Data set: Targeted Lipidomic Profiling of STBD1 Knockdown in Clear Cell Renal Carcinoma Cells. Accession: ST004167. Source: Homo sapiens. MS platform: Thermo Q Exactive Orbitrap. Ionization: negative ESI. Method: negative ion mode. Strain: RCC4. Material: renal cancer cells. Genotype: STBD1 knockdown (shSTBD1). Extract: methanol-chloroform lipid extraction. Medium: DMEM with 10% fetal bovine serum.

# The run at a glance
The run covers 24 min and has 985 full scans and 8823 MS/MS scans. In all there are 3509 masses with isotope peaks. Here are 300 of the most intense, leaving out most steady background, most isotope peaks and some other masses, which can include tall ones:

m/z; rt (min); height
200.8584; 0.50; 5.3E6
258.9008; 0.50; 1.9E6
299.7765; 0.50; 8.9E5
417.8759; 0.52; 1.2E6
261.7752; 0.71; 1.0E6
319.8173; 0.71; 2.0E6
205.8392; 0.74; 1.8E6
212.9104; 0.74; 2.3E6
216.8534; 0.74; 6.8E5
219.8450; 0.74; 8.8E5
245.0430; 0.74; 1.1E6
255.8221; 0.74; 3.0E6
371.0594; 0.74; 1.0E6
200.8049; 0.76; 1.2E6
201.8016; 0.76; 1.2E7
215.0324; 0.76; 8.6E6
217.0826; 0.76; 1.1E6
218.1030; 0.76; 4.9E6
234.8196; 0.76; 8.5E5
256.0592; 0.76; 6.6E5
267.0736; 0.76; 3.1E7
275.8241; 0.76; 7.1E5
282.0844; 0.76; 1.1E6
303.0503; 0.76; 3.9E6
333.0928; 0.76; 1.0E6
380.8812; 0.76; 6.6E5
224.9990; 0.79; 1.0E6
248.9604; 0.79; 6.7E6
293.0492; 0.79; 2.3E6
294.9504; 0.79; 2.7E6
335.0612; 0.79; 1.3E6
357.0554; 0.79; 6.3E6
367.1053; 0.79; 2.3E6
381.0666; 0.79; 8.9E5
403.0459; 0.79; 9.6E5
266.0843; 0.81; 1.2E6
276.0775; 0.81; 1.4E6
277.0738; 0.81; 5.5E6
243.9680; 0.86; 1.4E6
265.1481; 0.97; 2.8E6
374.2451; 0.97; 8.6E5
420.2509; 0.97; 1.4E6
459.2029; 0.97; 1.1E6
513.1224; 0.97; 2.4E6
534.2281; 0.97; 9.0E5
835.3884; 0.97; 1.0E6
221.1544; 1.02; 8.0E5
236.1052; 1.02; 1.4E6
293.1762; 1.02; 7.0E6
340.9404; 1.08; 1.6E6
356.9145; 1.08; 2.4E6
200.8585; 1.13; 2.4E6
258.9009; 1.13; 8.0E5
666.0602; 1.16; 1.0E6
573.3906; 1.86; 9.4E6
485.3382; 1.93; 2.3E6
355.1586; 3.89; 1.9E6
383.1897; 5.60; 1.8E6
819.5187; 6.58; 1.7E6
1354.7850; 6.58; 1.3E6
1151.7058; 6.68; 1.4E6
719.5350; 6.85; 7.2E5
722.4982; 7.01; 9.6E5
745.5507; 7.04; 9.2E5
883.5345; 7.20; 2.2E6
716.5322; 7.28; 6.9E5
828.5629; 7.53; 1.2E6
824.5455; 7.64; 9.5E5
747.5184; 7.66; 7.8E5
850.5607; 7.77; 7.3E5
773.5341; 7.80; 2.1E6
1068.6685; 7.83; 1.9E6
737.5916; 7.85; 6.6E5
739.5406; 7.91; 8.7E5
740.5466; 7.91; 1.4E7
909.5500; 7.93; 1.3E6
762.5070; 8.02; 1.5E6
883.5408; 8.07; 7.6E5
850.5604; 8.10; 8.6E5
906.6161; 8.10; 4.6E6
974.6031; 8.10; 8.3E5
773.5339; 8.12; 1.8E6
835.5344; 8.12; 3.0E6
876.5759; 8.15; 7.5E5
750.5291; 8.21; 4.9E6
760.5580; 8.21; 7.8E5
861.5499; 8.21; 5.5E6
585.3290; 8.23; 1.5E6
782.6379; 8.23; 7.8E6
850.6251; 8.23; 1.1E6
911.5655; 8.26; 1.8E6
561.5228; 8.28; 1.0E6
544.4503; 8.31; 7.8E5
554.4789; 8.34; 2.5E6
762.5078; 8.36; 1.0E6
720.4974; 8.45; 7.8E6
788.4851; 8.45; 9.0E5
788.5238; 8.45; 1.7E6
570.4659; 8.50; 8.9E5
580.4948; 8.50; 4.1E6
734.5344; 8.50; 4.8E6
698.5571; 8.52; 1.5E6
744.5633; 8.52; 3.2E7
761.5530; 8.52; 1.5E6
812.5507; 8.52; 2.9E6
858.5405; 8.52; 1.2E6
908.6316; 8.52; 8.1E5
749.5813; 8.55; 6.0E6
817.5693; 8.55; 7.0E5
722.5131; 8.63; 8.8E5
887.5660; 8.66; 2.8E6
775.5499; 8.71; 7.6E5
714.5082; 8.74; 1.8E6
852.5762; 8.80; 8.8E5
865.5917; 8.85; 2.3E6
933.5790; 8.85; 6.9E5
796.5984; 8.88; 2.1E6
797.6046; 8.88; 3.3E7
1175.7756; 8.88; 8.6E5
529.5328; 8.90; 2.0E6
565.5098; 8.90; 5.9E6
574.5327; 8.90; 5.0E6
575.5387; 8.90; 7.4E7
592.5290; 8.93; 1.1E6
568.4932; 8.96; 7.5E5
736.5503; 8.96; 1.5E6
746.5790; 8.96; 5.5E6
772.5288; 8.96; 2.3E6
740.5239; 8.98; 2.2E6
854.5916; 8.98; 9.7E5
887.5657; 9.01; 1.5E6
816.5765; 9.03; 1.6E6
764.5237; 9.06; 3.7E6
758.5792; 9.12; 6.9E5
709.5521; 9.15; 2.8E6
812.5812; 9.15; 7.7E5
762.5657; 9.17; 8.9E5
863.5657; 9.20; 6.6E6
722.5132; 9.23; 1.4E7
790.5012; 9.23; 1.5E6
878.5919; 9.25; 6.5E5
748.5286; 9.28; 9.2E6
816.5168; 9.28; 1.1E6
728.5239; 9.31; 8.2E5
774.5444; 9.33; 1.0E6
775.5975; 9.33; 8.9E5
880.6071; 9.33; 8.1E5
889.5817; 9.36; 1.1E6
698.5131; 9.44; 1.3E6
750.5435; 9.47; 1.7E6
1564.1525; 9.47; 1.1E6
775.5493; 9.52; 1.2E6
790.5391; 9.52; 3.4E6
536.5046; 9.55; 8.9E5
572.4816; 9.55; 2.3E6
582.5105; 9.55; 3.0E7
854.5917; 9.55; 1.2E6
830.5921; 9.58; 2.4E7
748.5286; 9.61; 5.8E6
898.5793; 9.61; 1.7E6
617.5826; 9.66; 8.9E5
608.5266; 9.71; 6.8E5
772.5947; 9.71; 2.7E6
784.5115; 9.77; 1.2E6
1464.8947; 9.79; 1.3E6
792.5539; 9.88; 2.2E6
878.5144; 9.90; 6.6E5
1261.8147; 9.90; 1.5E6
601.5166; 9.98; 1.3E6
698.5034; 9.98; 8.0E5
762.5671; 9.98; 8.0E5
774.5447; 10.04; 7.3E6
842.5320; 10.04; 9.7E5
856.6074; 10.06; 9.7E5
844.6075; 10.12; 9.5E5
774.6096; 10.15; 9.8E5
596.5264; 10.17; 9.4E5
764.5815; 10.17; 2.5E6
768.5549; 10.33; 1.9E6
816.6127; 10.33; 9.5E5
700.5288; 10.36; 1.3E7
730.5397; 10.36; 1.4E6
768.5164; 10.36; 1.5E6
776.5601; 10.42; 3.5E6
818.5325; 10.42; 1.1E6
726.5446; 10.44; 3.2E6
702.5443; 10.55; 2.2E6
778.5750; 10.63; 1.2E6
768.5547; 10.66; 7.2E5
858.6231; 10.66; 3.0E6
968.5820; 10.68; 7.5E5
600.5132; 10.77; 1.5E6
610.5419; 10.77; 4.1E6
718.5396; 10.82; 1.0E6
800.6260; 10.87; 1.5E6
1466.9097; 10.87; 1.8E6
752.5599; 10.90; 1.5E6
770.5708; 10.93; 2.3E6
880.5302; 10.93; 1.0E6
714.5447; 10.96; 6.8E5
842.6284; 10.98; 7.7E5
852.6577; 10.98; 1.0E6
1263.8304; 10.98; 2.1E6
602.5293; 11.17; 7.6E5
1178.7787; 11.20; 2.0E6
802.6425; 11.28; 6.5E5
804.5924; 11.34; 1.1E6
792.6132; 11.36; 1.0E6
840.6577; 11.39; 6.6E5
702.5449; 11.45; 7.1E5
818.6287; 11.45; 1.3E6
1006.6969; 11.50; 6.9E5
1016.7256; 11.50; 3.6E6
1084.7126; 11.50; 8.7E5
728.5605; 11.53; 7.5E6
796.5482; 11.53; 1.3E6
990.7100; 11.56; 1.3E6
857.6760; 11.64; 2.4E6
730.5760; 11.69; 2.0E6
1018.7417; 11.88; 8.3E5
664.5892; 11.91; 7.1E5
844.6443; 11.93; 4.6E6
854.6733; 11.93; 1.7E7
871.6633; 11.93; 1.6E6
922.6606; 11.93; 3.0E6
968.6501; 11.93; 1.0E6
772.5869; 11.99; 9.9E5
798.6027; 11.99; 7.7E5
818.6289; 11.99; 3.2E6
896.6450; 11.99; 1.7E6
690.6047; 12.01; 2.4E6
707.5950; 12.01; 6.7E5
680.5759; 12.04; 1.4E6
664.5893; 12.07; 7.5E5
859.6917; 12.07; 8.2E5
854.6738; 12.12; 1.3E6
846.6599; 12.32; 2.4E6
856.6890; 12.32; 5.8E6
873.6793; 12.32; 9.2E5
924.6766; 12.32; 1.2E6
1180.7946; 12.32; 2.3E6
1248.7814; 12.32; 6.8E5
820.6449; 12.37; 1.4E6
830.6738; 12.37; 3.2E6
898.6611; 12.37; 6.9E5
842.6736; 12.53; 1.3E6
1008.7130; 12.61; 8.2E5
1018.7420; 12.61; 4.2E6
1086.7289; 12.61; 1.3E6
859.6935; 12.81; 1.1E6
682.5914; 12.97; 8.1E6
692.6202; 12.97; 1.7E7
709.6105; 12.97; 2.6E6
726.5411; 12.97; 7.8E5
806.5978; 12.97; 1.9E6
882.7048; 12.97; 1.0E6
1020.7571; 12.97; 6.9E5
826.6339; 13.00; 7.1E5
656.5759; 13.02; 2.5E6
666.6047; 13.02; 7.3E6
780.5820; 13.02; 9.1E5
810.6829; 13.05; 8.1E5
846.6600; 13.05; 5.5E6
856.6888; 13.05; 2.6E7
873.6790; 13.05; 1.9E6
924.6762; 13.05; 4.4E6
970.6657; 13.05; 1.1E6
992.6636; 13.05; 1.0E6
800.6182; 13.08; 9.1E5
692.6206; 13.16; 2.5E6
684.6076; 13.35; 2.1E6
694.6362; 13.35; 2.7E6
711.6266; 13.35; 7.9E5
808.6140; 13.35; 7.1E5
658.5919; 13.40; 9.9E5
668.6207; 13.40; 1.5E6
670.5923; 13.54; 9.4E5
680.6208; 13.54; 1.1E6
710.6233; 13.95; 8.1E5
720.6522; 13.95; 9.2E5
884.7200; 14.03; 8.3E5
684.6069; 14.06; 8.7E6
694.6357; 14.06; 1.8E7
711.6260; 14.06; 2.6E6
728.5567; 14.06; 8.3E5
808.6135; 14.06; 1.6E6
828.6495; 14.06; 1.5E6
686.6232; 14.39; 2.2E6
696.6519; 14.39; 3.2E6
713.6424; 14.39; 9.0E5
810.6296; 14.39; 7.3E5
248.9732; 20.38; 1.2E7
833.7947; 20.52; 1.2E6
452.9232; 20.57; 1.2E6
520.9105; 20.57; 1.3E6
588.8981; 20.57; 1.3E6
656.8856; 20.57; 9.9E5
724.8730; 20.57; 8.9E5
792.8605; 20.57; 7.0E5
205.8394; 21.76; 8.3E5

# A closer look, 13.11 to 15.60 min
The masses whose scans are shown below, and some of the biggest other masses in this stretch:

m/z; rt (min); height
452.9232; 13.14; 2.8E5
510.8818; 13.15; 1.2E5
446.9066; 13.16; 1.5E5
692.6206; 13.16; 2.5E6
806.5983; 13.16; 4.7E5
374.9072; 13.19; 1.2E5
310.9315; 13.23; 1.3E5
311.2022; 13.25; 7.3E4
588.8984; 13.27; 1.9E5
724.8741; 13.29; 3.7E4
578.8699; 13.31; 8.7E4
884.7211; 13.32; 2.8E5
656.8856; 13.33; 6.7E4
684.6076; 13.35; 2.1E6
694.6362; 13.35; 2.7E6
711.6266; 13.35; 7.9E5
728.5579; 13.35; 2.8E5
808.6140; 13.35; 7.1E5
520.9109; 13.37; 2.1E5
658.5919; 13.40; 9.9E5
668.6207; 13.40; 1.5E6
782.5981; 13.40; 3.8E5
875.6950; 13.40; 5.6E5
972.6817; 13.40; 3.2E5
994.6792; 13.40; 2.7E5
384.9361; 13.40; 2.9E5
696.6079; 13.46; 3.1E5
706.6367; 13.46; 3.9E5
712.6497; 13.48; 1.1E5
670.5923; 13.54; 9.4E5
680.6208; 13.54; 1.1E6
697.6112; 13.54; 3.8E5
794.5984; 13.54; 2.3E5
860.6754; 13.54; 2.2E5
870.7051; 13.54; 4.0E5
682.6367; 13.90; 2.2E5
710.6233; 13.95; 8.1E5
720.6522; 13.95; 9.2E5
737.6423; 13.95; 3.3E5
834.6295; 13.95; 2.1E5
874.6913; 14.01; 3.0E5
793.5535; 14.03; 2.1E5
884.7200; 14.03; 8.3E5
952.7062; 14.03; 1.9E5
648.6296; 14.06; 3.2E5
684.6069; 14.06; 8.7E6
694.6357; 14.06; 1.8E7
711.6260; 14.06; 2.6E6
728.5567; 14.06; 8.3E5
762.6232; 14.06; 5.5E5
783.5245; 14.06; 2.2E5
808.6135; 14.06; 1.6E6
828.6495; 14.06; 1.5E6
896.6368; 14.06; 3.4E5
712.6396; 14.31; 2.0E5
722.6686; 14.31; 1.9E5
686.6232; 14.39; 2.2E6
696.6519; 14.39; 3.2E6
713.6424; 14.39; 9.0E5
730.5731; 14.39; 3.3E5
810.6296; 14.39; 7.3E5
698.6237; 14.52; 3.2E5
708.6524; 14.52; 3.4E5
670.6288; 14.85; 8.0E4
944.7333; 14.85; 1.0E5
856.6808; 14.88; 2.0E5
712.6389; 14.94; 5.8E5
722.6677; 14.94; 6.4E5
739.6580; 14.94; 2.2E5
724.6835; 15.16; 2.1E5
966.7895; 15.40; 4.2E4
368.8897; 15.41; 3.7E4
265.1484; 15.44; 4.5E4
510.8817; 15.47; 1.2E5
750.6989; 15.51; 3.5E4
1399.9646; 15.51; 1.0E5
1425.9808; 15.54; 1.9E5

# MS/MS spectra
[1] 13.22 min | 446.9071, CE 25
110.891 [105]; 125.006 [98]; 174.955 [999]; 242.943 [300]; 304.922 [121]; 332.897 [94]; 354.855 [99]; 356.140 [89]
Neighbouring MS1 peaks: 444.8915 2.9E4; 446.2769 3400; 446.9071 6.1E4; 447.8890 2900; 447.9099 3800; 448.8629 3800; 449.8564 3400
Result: Likely inorganic or metal-containing ion. Estimated probability 0.65.

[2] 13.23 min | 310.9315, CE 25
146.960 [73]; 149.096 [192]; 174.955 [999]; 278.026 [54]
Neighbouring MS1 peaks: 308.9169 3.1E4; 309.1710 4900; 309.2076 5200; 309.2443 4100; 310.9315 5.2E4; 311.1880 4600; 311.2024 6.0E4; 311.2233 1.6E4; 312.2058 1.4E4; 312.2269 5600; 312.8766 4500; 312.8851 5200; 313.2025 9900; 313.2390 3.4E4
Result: Likely inorganic or metal-containing ion. Estimated probability 0.65. The spectrum may be mixed.

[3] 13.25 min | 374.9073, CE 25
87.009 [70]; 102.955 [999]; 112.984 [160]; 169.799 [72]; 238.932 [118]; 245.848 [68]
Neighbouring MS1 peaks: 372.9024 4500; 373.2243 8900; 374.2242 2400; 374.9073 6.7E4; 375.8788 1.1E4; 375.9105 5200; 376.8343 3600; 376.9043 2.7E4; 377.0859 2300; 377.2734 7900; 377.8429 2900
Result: Likely salt cluster ion: C5H5O10ClNa5-. This scan alone may not settle the call. Estimated probability 0.95.

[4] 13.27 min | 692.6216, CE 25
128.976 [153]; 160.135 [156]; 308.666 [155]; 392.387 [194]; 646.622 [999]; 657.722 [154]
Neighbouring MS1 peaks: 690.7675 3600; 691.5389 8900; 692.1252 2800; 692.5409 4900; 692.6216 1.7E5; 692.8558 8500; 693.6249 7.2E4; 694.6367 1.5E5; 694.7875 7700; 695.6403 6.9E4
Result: Likely inorganic or metal-containing ion. Estimated probability 0.65.

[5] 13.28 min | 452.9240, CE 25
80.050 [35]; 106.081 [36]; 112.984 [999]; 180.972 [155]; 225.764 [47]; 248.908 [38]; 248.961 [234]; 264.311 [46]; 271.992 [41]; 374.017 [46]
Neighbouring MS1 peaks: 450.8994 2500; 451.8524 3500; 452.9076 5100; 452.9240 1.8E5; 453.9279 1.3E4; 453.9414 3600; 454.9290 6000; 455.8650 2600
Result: Likely inorganic or metal-containing ion. Estimated probability 0.80.

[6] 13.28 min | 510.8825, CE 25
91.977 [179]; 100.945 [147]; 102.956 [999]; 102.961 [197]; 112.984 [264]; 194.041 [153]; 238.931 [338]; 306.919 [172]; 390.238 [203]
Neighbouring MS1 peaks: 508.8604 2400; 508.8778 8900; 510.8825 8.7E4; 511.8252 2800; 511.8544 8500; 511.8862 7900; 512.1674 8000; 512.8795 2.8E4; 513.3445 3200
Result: Likely inorganic or metal-containing ion. This scan alone may not settle the call. Estimated probability 0.78.

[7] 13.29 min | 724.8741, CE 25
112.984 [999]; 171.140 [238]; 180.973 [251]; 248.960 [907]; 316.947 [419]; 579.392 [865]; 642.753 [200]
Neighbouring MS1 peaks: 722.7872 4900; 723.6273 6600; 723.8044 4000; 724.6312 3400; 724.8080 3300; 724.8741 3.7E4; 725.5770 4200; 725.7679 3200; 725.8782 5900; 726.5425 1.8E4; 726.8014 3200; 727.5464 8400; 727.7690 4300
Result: Likely salt cluster ion: C11H7O18F6Na8-. Estimated probability 0.87.

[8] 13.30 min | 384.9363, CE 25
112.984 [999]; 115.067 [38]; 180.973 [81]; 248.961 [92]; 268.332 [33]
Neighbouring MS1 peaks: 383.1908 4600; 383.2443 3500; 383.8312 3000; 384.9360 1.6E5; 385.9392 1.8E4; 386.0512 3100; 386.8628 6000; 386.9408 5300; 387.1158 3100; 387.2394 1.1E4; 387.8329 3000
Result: Likely salt cluster ion: C6O6F9Na2-. Estimated probability 0.96.

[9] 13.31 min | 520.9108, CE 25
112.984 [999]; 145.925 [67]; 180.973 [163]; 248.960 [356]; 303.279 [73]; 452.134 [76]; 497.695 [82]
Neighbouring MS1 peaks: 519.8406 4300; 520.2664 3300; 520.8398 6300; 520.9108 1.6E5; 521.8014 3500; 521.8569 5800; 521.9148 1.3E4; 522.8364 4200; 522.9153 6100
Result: Likely inorganic or metal-containing ion. Estimated probability 0.80.

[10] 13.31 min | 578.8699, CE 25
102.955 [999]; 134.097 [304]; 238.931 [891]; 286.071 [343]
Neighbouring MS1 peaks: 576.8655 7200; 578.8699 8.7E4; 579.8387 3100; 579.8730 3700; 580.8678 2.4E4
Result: Likely inorganic or metal-containing ion. Estimated probability 0.65.

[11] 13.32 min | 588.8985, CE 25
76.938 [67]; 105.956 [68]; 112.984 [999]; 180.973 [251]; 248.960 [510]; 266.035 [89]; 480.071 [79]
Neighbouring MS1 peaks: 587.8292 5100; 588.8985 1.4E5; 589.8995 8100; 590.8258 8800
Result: Likely inorganic or metal-containing ion. Estimated probability 0.80.

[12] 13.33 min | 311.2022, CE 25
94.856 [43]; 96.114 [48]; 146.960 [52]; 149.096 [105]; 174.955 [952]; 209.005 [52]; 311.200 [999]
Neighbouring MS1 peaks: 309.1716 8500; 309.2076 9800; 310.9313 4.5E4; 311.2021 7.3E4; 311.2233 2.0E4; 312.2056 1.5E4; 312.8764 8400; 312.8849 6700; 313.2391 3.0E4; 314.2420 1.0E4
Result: Tentative composition C21H27O2-. Much of the strong signal is not assigned to this ion.

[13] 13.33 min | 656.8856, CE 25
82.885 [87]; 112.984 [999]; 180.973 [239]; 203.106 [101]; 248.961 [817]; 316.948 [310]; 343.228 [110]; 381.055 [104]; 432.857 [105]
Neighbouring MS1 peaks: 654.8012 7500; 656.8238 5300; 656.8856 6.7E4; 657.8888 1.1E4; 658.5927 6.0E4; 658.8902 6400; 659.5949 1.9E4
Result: Likely inorganic or metal-containing ion. Estimated probability 0.80.

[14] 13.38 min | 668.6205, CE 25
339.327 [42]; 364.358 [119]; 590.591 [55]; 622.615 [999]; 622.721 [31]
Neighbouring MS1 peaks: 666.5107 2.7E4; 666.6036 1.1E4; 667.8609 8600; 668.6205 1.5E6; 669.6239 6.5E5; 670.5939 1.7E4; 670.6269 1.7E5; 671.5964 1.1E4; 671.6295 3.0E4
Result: Ion formula C41H82NO5-; adduct and structure open. Estimated probability 1.00.
Assigned peaks:
  622.615: C40H80NO3- (loss of CH2O2)
  364.358: C24H46NO-
  339.327: C22H43O2-

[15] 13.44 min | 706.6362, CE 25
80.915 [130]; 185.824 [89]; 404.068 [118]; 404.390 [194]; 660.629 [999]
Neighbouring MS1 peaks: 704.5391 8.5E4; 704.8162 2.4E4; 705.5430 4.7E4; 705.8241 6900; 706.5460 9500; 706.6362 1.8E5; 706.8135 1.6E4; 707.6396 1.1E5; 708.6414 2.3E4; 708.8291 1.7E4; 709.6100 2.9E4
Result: Ion formula C44H84NO5-; adduct and structure open. Estimated probability 0.97.
Assigned peaks:
  660.629: C43H82NO3- (loss of CH2O2)
  404.390: C27H50NO-

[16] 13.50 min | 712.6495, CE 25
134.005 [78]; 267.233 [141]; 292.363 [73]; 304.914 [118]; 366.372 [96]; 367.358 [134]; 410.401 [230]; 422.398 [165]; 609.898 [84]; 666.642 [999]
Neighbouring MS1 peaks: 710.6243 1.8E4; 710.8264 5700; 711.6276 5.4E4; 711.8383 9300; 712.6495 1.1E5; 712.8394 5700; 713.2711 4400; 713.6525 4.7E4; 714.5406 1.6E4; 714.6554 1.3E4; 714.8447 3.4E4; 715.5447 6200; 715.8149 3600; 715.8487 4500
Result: Ion formula C43H86NO6-; adduct and structure open. Estimated probability 1.00.
Assigned peaks:
  666.642: C42H84NO4- (loss of CH2O2)
  410.401: C26H52NO2-
  367.358: C24H47O2-
  267.233: C17H31O2-

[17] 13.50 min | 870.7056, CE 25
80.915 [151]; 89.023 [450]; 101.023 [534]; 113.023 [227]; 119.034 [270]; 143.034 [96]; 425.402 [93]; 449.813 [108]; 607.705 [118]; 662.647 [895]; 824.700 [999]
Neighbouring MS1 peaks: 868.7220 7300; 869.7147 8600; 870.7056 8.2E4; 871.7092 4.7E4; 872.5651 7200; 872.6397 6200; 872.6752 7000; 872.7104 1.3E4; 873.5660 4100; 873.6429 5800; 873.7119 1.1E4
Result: Ion formula C50H96NO10-; adduct and structure open. Estimated probability 0.99.
Assigned peaks:
  824.700: C49H94NO8- (loss of CH2O2)
  662.647: C43H84NO3-
  143.034: C6H7O4-

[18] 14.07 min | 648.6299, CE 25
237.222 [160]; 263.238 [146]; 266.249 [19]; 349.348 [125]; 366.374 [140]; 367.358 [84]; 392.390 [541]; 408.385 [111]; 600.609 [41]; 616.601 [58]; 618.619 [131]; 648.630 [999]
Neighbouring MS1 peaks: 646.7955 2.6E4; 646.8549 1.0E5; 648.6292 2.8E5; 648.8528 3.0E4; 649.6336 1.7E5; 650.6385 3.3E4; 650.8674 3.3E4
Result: C42H83NO3, [M-H]-: Cer 42:1;O2 or an isomer (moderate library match).
Assigned peaks:
  648.630: precursor
  618.619: C41H80NO2- (loss of CH2O)
  408.385: C26H50NO2-
  392.390: C26H50NO-
  367.358: C24H47O2-
  366.374: C24H48NO-
  349.348: C24H45O-
  266.249: C17H32NO-
  263.238: C18H31O-
  237.222: C16H29O-

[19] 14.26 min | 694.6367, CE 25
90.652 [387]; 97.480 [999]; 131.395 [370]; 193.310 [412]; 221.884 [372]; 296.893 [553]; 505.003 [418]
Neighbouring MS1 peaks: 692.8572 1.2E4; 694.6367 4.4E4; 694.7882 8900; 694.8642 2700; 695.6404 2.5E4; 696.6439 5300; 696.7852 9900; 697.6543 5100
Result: Appears at about the same time as scan 18, and together they fit one molecule, C42H83NO3, as [M-H]- there and [M+HCOO]- here. That would make the ion C43H84NO5-.

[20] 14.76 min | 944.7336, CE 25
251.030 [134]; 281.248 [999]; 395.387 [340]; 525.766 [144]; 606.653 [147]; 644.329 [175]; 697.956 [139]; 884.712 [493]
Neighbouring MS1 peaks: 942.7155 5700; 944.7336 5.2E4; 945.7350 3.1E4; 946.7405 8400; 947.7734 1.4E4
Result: Fragments are those of a phosphatidylcholine. Mass fits PC 18:1_26:0, C52H102NO8P, as [M+HCOO]-.
Assigned peaks:
  884.712: C51H99NO8P- (loss of C2H4O2)
  281.248: C18H33O2-

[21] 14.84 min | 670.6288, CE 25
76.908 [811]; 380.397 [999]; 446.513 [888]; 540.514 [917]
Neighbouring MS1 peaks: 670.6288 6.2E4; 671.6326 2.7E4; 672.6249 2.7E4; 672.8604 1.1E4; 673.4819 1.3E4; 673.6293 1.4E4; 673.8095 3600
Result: Likely inorganic or metal-containing ion. Estimated probability 0.65.

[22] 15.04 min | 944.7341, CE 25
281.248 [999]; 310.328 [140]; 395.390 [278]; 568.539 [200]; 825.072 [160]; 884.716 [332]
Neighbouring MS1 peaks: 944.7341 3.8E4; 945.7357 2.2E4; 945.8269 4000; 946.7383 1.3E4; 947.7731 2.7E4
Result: Level 3: PC 18:1_26:0 | C52H102NO8P | [M+HCOO]-.
Assigned peaks:
  395.390: C26H51O2-
  281.248: C18H33O2-

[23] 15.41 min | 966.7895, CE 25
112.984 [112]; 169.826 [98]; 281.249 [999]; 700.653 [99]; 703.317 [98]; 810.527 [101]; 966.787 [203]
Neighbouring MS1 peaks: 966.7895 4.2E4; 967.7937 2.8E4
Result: Tentative composition C57H109NO8P-. Estimated probability 0.59.
Assigned peaks:
  966.787: precursor
  281.249: C18H33O2-
Structure candidates for C57H110NO8P [M-H]-, most likely first:
  CCCCCCCCC=CCCCCCCCC(=O)OC(COC=CCCCCCCCCCCCCCCCC)COP(=O)(O)OCCNC(=O)CCCCCCCCCCCCCCC, p=0.11
  something else, p=0.89

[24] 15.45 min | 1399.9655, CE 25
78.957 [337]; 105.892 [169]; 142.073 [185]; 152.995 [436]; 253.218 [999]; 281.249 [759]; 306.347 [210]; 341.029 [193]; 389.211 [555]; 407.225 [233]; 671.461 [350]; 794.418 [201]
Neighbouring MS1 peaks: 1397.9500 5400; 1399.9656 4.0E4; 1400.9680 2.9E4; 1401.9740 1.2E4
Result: Tentatively the lipid CL 68:4 (C77H142O17P2, [M-H]-). This scan alone may not settle the call. Estimated probability 0.68.
Assigned peaks:
  389.211: C19H34O6P-
  281.249: C18H33O2-
  253.218: C16H29O2-
  152.995: C3H6O5P-

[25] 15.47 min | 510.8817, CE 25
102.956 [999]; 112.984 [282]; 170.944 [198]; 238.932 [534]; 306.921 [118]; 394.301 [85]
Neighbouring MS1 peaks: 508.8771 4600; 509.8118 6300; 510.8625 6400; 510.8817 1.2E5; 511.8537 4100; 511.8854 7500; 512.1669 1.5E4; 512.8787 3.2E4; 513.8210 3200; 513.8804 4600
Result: Likely inorganic or metal-containing ion. Estimated probability 0.80.

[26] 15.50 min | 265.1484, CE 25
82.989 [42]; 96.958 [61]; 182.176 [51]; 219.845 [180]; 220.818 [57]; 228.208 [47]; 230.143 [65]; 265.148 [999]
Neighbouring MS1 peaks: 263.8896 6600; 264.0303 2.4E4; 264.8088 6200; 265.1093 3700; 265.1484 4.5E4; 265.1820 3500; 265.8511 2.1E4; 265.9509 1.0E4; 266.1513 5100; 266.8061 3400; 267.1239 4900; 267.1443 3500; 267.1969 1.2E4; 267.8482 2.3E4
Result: Likely inorganic or metal-containing ion. This scan alone may not settle the call. Estimated probability 0.78.

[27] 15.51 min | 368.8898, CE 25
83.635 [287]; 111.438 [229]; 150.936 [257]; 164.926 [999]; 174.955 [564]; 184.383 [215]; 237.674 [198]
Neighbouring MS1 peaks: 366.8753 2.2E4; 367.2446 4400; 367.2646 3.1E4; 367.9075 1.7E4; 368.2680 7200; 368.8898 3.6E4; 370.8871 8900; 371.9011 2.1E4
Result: Likely inorganic or metal-containing ion. This scan alone may not settle the call. Estimated probability 0.78.

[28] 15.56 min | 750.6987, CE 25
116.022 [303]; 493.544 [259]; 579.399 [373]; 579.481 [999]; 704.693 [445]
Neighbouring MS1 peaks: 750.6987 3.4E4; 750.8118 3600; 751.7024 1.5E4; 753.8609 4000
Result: Tentative composition C47H92NO5-. Much of the strong signal is not assigned to this ion.

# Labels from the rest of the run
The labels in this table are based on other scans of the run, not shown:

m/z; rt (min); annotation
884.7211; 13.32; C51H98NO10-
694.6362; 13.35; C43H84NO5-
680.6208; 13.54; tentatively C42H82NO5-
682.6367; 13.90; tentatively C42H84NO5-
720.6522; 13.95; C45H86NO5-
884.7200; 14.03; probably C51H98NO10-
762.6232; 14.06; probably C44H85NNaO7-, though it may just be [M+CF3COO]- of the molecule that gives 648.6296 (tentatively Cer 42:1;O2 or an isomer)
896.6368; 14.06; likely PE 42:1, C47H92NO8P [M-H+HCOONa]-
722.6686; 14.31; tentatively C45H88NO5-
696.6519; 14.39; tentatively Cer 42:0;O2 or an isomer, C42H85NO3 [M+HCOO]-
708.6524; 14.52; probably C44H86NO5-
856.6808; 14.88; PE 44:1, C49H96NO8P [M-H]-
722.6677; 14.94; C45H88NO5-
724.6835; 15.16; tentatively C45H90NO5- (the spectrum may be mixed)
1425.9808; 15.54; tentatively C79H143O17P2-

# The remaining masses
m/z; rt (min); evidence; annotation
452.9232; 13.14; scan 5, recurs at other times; probably an inorganic or metal-containing ion (perhaps background, or a peak's tail)
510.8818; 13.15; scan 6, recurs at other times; probably an inorganic or metal-containing ion (perhaps background, or a peak's tail)
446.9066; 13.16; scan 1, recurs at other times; probably an inorganic or metal-containing ion (perhaps background, or a peak's tail)
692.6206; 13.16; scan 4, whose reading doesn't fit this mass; unlabelled
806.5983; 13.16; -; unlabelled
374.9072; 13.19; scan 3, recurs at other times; probably a salt cluster ion (perhaps background, or a peak's tail)
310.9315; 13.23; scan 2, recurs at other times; probably an inorganic or metal-containing ion (perhaps background, or a peak's tail)
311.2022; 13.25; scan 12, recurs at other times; tentatively C21H27O2- (the spectrum may be mixed) (perhaps background, or a peak's tail)
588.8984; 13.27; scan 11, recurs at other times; probably an inorganic or metal-containing ion (perhaps background, or a peak's tail)
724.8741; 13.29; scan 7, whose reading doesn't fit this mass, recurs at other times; unlabelled (perhaps background, or a peak's tail)
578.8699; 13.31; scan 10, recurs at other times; probably an inorganic or metal-containing ion (perhaps background, or a peak's tail)
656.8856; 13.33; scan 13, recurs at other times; probably an inorganic or metal-containing ion (perhaps background, or a peak's tail)
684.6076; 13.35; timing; probably [M+Cl]- of the molecule that gives 694.6362 (C42H83NO3)
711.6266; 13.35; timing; probably [M+NO3]- of the molecule that gives 694.6362 (C42H83NO3)
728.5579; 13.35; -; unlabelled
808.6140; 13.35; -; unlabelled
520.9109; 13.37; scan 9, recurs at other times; probably an inorganic or metal-containing ion (perhaps background, or a peak's tail)
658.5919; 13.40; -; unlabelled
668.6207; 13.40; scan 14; C41H82NO5-
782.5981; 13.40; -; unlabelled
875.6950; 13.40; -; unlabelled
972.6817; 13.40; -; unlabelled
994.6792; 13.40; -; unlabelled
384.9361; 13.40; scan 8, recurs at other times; probably a salt cluster ion (perhaps background, or a peak's tail)
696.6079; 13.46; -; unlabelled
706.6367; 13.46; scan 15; C44H84NO5-
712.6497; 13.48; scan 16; C43H86NO6-
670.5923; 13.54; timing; probably [M+Cl]- of the molecule that gives 680.6208 (tentatively C41H81NO3)
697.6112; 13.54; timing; probably [M+NO3]- of the molecule that gives 680.6208 (tentatively C41H81NO3)
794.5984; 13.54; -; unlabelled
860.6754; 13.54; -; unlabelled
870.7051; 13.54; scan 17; C50H96NO10-
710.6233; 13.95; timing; probably [M+Cl]- of the molecule that gives 720.6522 (C44H85NO3)
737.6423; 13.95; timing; probably [M+NO3]- of the molecule that gives 720.6522 (C44H85NO3)
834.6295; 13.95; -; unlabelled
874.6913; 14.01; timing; probably [M+Cl]- of the molecule that gives 884.7200 (C50H97NO8)
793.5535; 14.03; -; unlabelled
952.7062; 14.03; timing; probably [M+HCOO+HCOONa]- of the molecule that gives 884.7200 (C50H97NO8)
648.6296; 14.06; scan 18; tentatively Cer 42:1;O2 or an isomer, C42H83NO3 [M-H]-
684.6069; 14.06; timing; probably [M+Cl]- of the molecule that gives 648.6296 (tentatively Cer 42:1;O2 or an isomer)
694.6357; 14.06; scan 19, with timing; probably [M+HCOO]- of the molecule that gives 648.6296 (tentatively Cer 42:1;O2 or an isomer)
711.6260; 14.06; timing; probably [M+NO3]- of the molecule that gives 648.6296 (tentatively Cer 42:1;O2 or an isomer)
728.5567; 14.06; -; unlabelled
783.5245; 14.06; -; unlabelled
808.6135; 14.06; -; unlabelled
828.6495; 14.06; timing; probably [M-H]- of the molecule that gives 896.6368 (likely PE 42:1)
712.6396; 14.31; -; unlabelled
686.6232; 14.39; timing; probably [M+Cl]- of the molecule that gives 696.6519 (tentatively Cer 42:0;O2 or an isomer)
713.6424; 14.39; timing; probably [M+NO3]- of the molecule that gives 696.6519 (tentatively Cer 42:0;O2 or an isomer)
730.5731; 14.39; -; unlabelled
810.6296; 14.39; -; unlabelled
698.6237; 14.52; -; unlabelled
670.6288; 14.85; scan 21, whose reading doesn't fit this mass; unlabelled
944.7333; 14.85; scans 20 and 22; PC 18:1_26:0, C52H102NO8P [M+HCOO]-
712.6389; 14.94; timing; probably [M+Cl]- of the molecule that gives 722.6677 (C44H87NO3)
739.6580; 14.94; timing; probably [M+NO3]- of the molecule that gives 722.6677 (C44H87NO3)
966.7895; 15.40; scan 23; tentatively C57H109NO8P-
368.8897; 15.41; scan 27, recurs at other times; probably an inorganic or metal-containing ion (perhaps background, or a peak's tail)
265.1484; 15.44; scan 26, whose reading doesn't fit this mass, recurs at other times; unlabelled (perhaps background, or a peak's tail)
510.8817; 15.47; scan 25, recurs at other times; probably an inorganic or metal-containing ion (perhaps background, or a peak's tail)
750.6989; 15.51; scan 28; tentatively C47H92NO5- (the spectrum may be mixed)
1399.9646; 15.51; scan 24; tentatively CL 68:4, C77H142O17P2 [M-H]-

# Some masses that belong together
- At 13.35 min, 3 masses probably come from one molecule, C42H83NO3: 694.6362 [M+HCOO]-, 684.6076 [M+Cl]- and 711.6266 [M+NO3]-.
- At 13.54 min, 3 masses probably come from one molecule, C41H81NO3: 680.6208 [M+HCOO]-, 670.5923 [M+Cl]- and 697.6112 [M+NO3]-.
- At 13.95 min, 3 masses probably come from one molecule, C44H85NO3: 720.6522 [M+HCOO]-, 710.6233 [M+Cl]- and 737.6423 [M+NO3]-.
- At 14.03 min, 3 masses probably come from one molecule, C50H97NO8: 884.7200 [M+HCOO]-, 874.6913 [M+Cl]- and 952.7062 [M+HCOO+HCOONa]-.
- At 14.06 min, 2 masses probably come from one molecule, likely PE 42:1 (C47H92NO8P): 896.6368 [M-H+HCOONa]- and 828.6495 [M-H]-.
- At 14.06 min, 4 masses probably come from one molecule, tentatively Cer 42:1;O2 or an isomer (C42H83NO3): 648.6296 [M-H]-, 694.6357 [M+HCOO]-, 684.6069 [M+Cl]- and 711.6260 [M+NO3]-.
- At 14.39 min, 3 masses probably come from one molecule, tentatively Cer 42:0;O2 or an isomer (C42H85NO3): 696.6519 [M+HCOO]-, 686.6232 [M+Cl]- and 713.6424 [M+NO3]-.
- At 14.94 min, 3 masses probably come from one molecule, C44H87NO3: 722.6677 [M+HCOO]-, 712.6389 [M+Cl]- and 739.6580 [M+NO3]-.